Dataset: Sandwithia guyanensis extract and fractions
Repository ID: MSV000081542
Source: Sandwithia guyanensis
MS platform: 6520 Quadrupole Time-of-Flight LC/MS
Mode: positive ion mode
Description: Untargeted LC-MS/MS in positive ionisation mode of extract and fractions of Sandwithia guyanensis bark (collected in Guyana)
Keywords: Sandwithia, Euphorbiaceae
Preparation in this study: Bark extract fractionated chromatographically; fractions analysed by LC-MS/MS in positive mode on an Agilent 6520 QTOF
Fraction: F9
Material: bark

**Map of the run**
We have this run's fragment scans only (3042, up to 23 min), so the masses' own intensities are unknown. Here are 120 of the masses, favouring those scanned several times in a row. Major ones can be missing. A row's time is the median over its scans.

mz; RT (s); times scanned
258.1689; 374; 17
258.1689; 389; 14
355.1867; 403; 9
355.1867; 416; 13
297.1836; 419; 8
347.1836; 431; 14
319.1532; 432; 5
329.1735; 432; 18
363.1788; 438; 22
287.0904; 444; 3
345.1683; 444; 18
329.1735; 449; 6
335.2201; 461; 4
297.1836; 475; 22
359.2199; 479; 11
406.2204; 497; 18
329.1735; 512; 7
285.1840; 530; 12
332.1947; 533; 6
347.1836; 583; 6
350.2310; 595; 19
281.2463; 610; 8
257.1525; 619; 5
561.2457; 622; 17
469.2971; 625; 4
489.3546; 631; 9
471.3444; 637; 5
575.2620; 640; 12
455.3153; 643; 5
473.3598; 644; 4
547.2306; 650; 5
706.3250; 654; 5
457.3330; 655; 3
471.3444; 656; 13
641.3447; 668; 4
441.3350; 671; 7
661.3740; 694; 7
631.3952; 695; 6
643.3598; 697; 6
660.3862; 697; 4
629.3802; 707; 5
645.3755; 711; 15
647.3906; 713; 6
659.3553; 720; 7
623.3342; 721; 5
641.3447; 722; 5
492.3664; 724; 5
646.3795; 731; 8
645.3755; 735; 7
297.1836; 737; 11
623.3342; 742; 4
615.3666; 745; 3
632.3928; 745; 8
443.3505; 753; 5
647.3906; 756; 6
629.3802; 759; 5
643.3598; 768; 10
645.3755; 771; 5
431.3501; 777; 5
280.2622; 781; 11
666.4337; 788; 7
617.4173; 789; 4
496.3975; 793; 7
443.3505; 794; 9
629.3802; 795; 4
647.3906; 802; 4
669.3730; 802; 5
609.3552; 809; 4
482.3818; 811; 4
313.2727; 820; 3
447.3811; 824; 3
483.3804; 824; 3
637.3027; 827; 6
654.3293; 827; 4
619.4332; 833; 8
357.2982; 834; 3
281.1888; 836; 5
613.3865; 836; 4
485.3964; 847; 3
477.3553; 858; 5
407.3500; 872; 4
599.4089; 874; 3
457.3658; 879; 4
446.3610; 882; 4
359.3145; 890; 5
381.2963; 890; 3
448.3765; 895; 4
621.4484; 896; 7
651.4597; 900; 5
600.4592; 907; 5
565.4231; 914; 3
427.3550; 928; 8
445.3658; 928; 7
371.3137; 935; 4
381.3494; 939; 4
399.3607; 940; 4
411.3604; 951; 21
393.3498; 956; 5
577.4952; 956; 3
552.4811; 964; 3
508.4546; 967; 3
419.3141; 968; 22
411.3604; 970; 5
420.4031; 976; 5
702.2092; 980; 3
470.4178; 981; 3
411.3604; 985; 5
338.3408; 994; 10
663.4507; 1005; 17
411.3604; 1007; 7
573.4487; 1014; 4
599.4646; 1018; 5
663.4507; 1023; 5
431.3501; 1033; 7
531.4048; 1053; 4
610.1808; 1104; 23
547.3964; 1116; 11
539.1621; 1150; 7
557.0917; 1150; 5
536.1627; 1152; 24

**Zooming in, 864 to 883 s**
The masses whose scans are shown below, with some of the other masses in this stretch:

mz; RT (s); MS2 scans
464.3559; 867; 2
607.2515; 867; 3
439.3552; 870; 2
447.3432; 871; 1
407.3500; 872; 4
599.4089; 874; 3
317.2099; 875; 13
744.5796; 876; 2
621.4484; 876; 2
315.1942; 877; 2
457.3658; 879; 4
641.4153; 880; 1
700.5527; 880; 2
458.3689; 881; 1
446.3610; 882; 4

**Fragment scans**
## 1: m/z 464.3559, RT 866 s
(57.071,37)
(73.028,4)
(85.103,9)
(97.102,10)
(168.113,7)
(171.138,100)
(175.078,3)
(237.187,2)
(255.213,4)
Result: Small ions: 171.138 C10H19O2+, 168.113 C8H14N3O+.

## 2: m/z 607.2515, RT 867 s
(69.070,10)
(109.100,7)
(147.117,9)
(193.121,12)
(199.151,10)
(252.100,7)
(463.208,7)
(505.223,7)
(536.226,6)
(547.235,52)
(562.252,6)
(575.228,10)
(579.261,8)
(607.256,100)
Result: Losses from the precursor: CH4O to 575.228. Small ions: 147.117 C11H15+, 109.100 C8H13+, 69.070 C5H9+.

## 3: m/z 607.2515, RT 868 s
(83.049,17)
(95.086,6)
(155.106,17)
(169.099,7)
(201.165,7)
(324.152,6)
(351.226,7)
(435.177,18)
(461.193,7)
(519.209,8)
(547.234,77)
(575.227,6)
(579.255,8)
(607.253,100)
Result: Losses from the precursor: C2H4O2 to 547.234. Small ions: 95.086 C7H11+.

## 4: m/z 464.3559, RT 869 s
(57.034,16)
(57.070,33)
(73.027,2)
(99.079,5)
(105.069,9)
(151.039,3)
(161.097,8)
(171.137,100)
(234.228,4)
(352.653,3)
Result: Likely Tetraethylene glycol di(2-ethylhexanoate), CCCCC(CC)C(=O)OCCOCCOCCOCCOC(=O)C(CC)CCCC (C24H46O7, [M+NH4]+). Class: Fatty Acyls.
Chance of each structure for C24H46O7 [M+NH4]+: Tetraethylene glycol di(2-ethylhexanoate), CCCCC(CC)C(=O)OCCOCCOCCOCCOC(=O)C(CC)CCCC 0.88; other 0.12
Assigned peaks: 171.137 = C10H19O2+ (piece *CCOC(=O)C(CC)CCCC); 161.097 = C11H13O+; 105.069 = C8H9+; 57.070 = C4H9+ (piece *CCCC); 57.034 = C3H5O+

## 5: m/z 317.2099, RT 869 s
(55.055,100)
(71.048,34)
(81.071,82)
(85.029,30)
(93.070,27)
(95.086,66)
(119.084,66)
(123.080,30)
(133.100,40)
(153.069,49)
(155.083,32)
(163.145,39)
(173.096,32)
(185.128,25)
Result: C20H29O3+; most likely C20H28O3 as [M+H]+. No structure assigned.
Assigned peaks: 173.096 = C12H13O+ (loss of C8H16O2); 153.069 = C12H9+; 133.100 = C10H13+ (loss of C10H16O3); 123.080 = C8H11O+ (loss of C12H18O2); 95.086 = C7H11+; 93.070 = C7H9+; 85.029 = C4H5O2+; 55.055 = C4H7+

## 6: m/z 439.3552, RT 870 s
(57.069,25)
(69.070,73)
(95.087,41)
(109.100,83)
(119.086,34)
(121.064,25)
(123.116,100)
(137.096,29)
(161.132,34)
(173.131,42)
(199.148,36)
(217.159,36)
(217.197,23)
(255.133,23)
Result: Composition C30H47O2+; not identified further.
Assigned peaks: 217.159 = C15H21O+; 199.148 = C15H19+; 161.132 = C12H17+; 137.096 = C9H13O+; 123.116 = C9H15+; 121.064 = C8H9O+; 119.086 = C9H11+; 109.100 = C8H13+; 69.070 = C5H9+; 57.069 = C4H9+

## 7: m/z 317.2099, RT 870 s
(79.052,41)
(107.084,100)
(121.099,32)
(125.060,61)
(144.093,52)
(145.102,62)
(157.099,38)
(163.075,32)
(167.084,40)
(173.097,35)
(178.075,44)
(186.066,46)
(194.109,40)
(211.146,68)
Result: Composition C20H29O3+; not identified further.

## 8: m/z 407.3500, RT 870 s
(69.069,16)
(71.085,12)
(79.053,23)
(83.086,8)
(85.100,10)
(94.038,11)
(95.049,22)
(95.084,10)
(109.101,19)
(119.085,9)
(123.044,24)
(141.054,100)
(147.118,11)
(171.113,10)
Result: C26H47O3+; most likely C26H46O3 as [M+H]+. No structure assigned.
Chance of each structure for C26H46O3 [M+H]+: 2-heptadecyl-4-hydroxy-2,3,4,6,7,8-hexahydrochromen-5-one, CCCCCCCCCCCCCCCCCC1CC(O)C2=C(CCCC2=O)O1 0.11; CC(C)CCCC(C)CCCC(C)CCCC1(C)CCC2=C(CCC(O)C2=O)O1 (in silico) 0.07; 3-henicos-1-enyloxane-2,6-dione, CCCCCCCCCCCCCCCCCCCC=CC1CCC(=O)OC1=O 0.03; other 0.79
Assigned peaks: 147.118 = C11H15+; 141.054 = C7H9O3+; 123.044 = C7H7O2+; 119.085 = C9H11+; 109.101 = C8H13+; 95.049 = C6H7O+; 85.100 = C6H13+; 83.086 = C6H11+; 79.053 = C6H7+; 71.085 = C5H11+; 69.069 = C5H9+

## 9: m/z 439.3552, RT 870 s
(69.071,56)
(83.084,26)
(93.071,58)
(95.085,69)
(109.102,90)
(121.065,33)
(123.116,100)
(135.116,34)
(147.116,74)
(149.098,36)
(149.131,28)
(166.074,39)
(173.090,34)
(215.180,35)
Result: Composition C30H47O2+; not identified further.

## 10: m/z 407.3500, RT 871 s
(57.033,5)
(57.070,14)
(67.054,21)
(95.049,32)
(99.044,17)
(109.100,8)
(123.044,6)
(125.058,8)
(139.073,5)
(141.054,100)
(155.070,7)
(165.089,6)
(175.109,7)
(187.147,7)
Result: Small ions: 155.070 C8H11O3+, 123.044 C7H7O2+, 67.054 C5H7+, 57.070 C4H9+.

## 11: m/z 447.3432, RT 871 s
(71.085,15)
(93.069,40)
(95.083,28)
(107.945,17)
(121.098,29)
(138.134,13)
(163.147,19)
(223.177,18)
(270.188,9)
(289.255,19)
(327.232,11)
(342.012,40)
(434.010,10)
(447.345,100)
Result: Small ions: 163.147 C12H19+, 121.098 C4H13N2O2+, 71.085 C5H11+.

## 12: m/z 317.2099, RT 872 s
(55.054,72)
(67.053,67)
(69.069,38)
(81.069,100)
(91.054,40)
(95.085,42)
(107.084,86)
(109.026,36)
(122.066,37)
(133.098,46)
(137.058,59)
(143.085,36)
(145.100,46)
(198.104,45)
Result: Composition C20H29O3+; not identified further.

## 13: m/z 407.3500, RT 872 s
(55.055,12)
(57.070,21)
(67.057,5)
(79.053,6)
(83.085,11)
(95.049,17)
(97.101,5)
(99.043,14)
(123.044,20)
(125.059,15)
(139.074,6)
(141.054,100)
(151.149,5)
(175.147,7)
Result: C26H47O3+; most likely C26H46O3 as [M+H]+. No structure assigned.
Chance of each structure for C26H46O3 [M+H]+: 2-heptadecyl-4-hydroxy-2,3,4,6,7,8-hexahydrochromen-5-one, CCCCCCCCCCCCCCCCCC1CC(O)C2=C(CCCC2=O)O1 0.11; CC(C)CCCC(C)CCCC(C)CCCC1(C)CCC2=C(CCC(O)C2=O)O1 (in silico) 0.07; 3-henicos-1-enyloxane-2,6-dione, CCCCCCCCCCCCCCCCCCCC=CC1CCC(=O)OC1=O 0.03; other 0.79
Assigned peaks: 151.149 = C11H19+; 141.054 = C7H9O3+; 125.059 = C7H9O2+; 123.044 = C7H7O2+; 97.101 = C7H13+; 95.049 = C6H7O+; 83.085 = C6H11+; 57.070 = C4H9+; 55.055 = C4H7+

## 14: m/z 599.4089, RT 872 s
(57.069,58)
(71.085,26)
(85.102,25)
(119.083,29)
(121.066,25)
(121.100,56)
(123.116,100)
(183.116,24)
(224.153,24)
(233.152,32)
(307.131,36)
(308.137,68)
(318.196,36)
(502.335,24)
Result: Small ions: 121.066 C8H9O+, 71.085 C5H11+, 57.069 C4H9+.

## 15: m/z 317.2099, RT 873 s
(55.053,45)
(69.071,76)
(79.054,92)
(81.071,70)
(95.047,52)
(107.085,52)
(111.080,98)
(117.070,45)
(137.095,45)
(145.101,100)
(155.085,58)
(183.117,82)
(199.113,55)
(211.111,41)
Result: Composition C20H29O3+; not identified further.
Assigned peaks: 183.117 = C14H15+ (loss of C6H14O3); 155.085 = C12H11+ (loss of C8H18O3); 145.101 = C11H13+ (loss of C9H16O3); 117.070 = C9H9+; 111.080 = C7H11O+; 81.071 = C6H9+; 79.054 = C6H7+

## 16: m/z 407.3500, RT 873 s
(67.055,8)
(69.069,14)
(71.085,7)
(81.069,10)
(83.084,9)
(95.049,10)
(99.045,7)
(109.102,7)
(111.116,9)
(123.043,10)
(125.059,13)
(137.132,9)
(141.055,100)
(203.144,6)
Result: C26H47O3+; most likely C26H46O3 as [M+H]+. No structure assigned.
Chance of each structure for C26H46O3 [M+H]+: 2-heptadecyl-4-hydroxy-2,3,4,6,7,8-hexahydrochromen-5-one, CCCCCCCCCCCCCCCCCC1CC(O)C2=C(CCCC2=O)O1 0.11; CC(C)CCCC(C)CCCC(C)CCCC1(C)CCC2=C(CCC(O)C2=O)O1 (in silico) 0.07; 3-henicos-1-enyloxane-2,6-dione, CCCCCCCCCCCCCCCCCCCC=CC1CCC(=O)OC1=O 0.03; other 0.79
Assigned peaks: 203.144 = C14H19O+; 141.055 = C7H9O3+; 111.116 = C8H15+; 109.102 = C8H13+; 99.045 = C5H7O2+; 95.049 = C6H7O+; 81.069 = C6H9+; 71.085 = C5H11+; 69.069 = C5H9+; 67.055 = C5H7+

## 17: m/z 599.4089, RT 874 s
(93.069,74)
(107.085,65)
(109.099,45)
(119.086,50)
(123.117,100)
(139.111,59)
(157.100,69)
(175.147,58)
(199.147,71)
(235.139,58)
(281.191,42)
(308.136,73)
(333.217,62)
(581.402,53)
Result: Losses from the precursor: H2O to 581.402. Small ions: 123.117 C9H15+, 119.086 C9H11+, 107.085 C8H11+, 93.069 C7H9+.

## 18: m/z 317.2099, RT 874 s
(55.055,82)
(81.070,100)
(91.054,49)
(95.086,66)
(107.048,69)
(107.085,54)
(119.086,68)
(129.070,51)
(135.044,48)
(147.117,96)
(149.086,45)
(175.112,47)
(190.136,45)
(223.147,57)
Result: C20H29O3+; most likely C20H28O3 as [M+H]+. No structure assigned.
Chance of each structure for C20H28O3 [M+H]+: Cafestol, CC12CCc3occc3C1CCC13CC(CCC12)C(O)(CO)C3 0.16; Hardwickic acid, CC1CCC2(C)C(C(=O)O)=CCCC2C1(C)CCc1ccoc1 0.06; CC(C)(O)c1ccc2c(c1)CCC1C(C)(C(=O)O)CCCC21C 0.04; other 0.74
Assigned peaks: 190.136 = C13H18O+•; 175.112 = C12H15O+ (loss of C8H14O2); 147.117 = C11H15+ (loss of C9H14O3); 135.044 = C8H7O2+ (loss of C12H22O); 129.070 = C10H9+ (loss of C10H20O3); 119.086 = C9H11+ (loss of C11H18O3); 107.085 = C8H11+; 107.048 = C7H7O+; 95.086 = C7H11+; 91.054 = C7H7+; 81.070 = C6H9+; 55.055 = C4H7+

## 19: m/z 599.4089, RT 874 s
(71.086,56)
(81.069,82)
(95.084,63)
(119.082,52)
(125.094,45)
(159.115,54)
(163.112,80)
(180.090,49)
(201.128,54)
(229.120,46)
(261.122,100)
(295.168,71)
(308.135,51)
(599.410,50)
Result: Small ions: 71.086 C5H11+.

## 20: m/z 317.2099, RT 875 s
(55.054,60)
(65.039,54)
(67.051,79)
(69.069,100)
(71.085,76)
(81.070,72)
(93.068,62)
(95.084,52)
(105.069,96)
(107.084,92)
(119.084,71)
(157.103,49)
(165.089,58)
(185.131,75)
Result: Composition C20H29O3+; not identified further. Much of the strong signal is not assigned to this ion.

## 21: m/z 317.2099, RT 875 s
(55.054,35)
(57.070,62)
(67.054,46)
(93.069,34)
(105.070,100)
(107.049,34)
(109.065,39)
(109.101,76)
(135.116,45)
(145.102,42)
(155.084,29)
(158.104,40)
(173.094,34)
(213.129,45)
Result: Composition C20H29O3+; not identified further.
Assigned peaks: 145.102 = C11H13+ (loss of C9H16O3); 135.116 = C10H15+ (loss of C10H14O3); 109.101 = C8H13+; 109.065 = C7H9O+; 107.049 = C7H7O+; 105.070 = C8H9+; 93.069 = C7H9+; 67.054 = C5H7+; 57.070 = C4H9+; 55.054 = C4H7+

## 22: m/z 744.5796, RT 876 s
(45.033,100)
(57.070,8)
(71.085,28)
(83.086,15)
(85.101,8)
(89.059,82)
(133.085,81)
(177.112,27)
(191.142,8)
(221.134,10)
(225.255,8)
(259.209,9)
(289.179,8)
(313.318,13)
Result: Best ion formula, uncertain: C38H82NO12+. This scan alone may not settle the call.
Chance of each structure for C38H78O12 [M+NH4]+: CCCCCCCCCCCCCCCCOCCOCCOCCOCCOCCOCCOCCOCCOCCOCCOCCO 0.24; CCCCCCCCOCCOCCOCCOCCOCCOCCOCCOCCOCCOCCOCCOCCCCCCCC 0.09; other 0.67
Assigned peaks: 191.142 = C13H19O+; 177.112 = C8H17O4+; 133.085 = C6H13O3+; 89.059 = C4H9O2+; 85.101 = C6H13+; 83.086 = C6H11+; 71.085 = C5H11+; 57.070 = C4H9+; 45.033 = C2H5O+

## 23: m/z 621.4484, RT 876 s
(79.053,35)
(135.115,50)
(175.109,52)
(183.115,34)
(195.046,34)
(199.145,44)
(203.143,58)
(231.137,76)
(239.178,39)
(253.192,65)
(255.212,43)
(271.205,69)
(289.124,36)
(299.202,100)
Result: Unknown.

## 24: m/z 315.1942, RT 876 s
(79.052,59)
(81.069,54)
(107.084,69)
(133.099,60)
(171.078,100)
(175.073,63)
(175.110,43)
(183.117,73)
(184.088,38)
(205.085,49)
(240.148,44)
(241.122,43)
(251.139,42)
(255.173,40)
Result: Composition C20H27O3+; not identified further.

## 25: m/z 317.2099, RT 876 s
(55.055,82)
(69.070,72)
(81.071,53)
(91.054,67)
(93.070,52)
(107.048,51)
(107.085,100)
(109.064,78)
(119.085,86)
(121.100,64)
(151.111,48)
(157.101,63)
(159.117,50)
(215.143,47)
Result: C20H29O3+; most likely C20H28O3 as [M+H]+. No structure assigned.
Chance of each structure for C20H28O3 [M+H]+: hydroxyretinoate, CC(C=CC1=C(C)C(O)CCC1(C)C)=CC=CC(C)=CC(=O)O 0.39; 18-hydroxyretinoate, CC(C=CC1=C(CO)CCCC1(C)C)=CC=CC(C)=CC(=O)O 0.04; other 0.57
Assigned peaks: 215.143 = C15H19O+ (loss of C5H10O2); 159.117 = C12H15+ (loss of C8H14O3); 157.101 = C12H13+ (loss of C8H16O3); 151.111 = C10H15O+ (loss of C10H14O2); 121.100 = C9H13+ (loss of C11H16O3); 119.085 = C9H11+ (loss of C11H18O3); 109.064 = C7H9O+; 107.085 = C8H11+; 107.048 = C7H7O+; 93.070 = C7H9+; 91.054 = C7H7+; 81.071 = C6H9+; 69.070 = C5H9+; 55.055 = C4H7+

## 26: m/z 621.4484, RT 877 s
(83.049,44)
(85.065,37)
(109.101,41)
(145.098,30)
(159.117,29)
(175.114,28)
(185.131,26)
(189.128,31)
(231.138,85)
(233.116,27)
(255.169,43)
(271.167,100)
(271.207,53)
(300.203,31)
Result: Small ions: 159.117 C12H15+, 109.101 C8H13+, 85.065 C5H9O+.

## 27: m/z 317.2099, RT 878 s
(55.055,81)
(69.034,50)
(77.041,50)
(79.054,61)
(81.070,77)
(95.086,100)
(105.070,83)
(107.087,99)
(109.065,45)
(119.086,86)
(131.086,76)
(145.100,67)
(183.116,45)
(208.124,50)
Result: C20H29O3+; most likely C20H28O3 as [M+H]+. No structure assigned.
Chance of each structure for C20H28O3 [M+H]+: hydroxyretinoate, CC(C=CC1=C(C)C(O)CCC1(C)C)=CC=CC(C)=CC(=O)O 0.39; CC(C)c1ccc2c(c1)C(O)CC1C(C)(C(=O)O)CCCC21C 0.03; other 0.58
Assigned peaks: 183.116 = C14H15+ (loss of C6H14O3); 145.100 = C11H13+ (loss of C9H16O3); 131.086 = C10H11+ (loss of C10H18O3); 119.086 = C9H11+ (loss of C11H18O3); 109.065 = C7H9O+; 105.070 = C8H9+; 95.086 = C7H11+; 81.070 = C6H9+; 79.054 = C6H7+; 69.034 = C4H5O+; 55.055 = C4H7+

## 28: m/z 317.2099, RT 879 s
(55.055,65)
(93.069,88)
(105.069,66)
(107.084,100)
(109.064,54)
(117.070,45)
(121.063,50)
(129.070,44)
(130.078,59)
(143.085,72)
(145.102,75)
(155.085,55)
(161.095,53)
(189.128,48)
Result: Composition C20H29O3+; not identified further.
Assigned peaks: 189.128 = C13H17O+ (loss of C7H12O2); 161.095 = C11H13O+ (loss of C9H16O2); 155.085 = C12H11+ (loss of C8H18O3); 145.102 = C11H13+ (loss of C9H16O3); 143.085 = C11H11+ (loss of C9H18O3); 130.078 = C10H10+•; 129.070 = C10H9+ (loss of C10H20O3); 117.070 = C9H9+; 109.064 = C7H9O+; 105.069 = C8H9+; 93.069 = C7H9+; 55.055 = C4H7+

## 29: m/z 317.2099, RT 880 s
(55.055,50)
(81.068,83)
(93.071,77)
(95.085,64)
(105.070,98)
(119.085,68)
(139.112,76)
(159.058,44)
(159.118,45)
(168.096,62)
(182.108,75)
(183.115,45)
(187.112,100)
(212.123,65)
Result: Composition C20H29O3+; not identified further.

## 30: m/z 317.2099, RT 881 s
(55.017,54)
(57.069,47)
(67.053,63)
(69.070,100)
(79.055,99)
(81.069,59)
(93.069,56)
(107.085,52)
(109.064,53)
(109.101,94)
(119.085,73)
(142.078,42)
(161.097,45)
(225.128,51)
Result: Composition C20H29O3+; not identified further.
Chance of each structure: PGI2, CCCCCC(O)C=CC1C(O)CC2OC(=CCCCC(=O)O)CC21 as [M+H-2H2O]+ 0.06; hydroxyretinoate, CC(C=CC1=C(C)C(O)CCC1(C)C)=CC=CC(C)=CC(=O)O as [M+H]+ 0.04; 5,6-epoxyretinoate, CC(C=CC12OC1(C)CCCC2(C)C)=CC=CC(C)=CC(=O)O as [M+H]+ 0.03; other 0.87
Assigned peaks: 161.097 = C11H13O+ (loss of C9H16O2); 142.078 = C11H10+•; 119.085 = C9H11+ (loss of C11H18O3); 109.101 = C8H13+; 107.085 = C8H11+; 93.069 = C7H9+; 79.055 = C6H7+; 69.070 = C5H9+; 57.069 = C4H9+; 55.017 = C3H3O+

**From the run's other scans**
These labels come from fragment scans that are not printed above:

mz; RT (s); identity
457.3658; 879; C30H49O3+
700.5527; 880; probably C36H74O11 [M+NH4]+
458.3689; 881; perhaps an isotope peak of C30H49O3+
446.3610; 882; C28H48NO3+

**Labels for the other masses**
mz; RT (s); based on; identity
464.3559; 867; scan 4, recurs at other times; likely Tetraethylene glycol di(2-ethylhexanoate), C24H46O7 [M+NH4]+, usually a lab contaminant (perhaps background, or a peak's tail)
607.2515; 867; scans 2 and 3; unknown
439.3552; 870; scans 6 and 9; C30H47O2+
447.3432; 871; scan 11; unknown
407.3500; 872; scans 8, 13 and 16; probably C26H46O3 [M+H]+
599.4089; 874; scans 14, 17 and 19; unknown
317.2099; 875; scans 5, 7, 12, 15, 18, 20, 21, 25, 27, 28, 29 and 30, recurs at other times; probably C20H28O3 [M+H]+ (perhaps background, or a peak's tail)
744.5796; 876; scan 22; tentatively C38H82NO12+
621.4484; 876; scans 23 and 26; unknown
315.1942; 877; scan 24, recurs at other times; probably C20H27O3+ (perhaps background, or a peak's tail)
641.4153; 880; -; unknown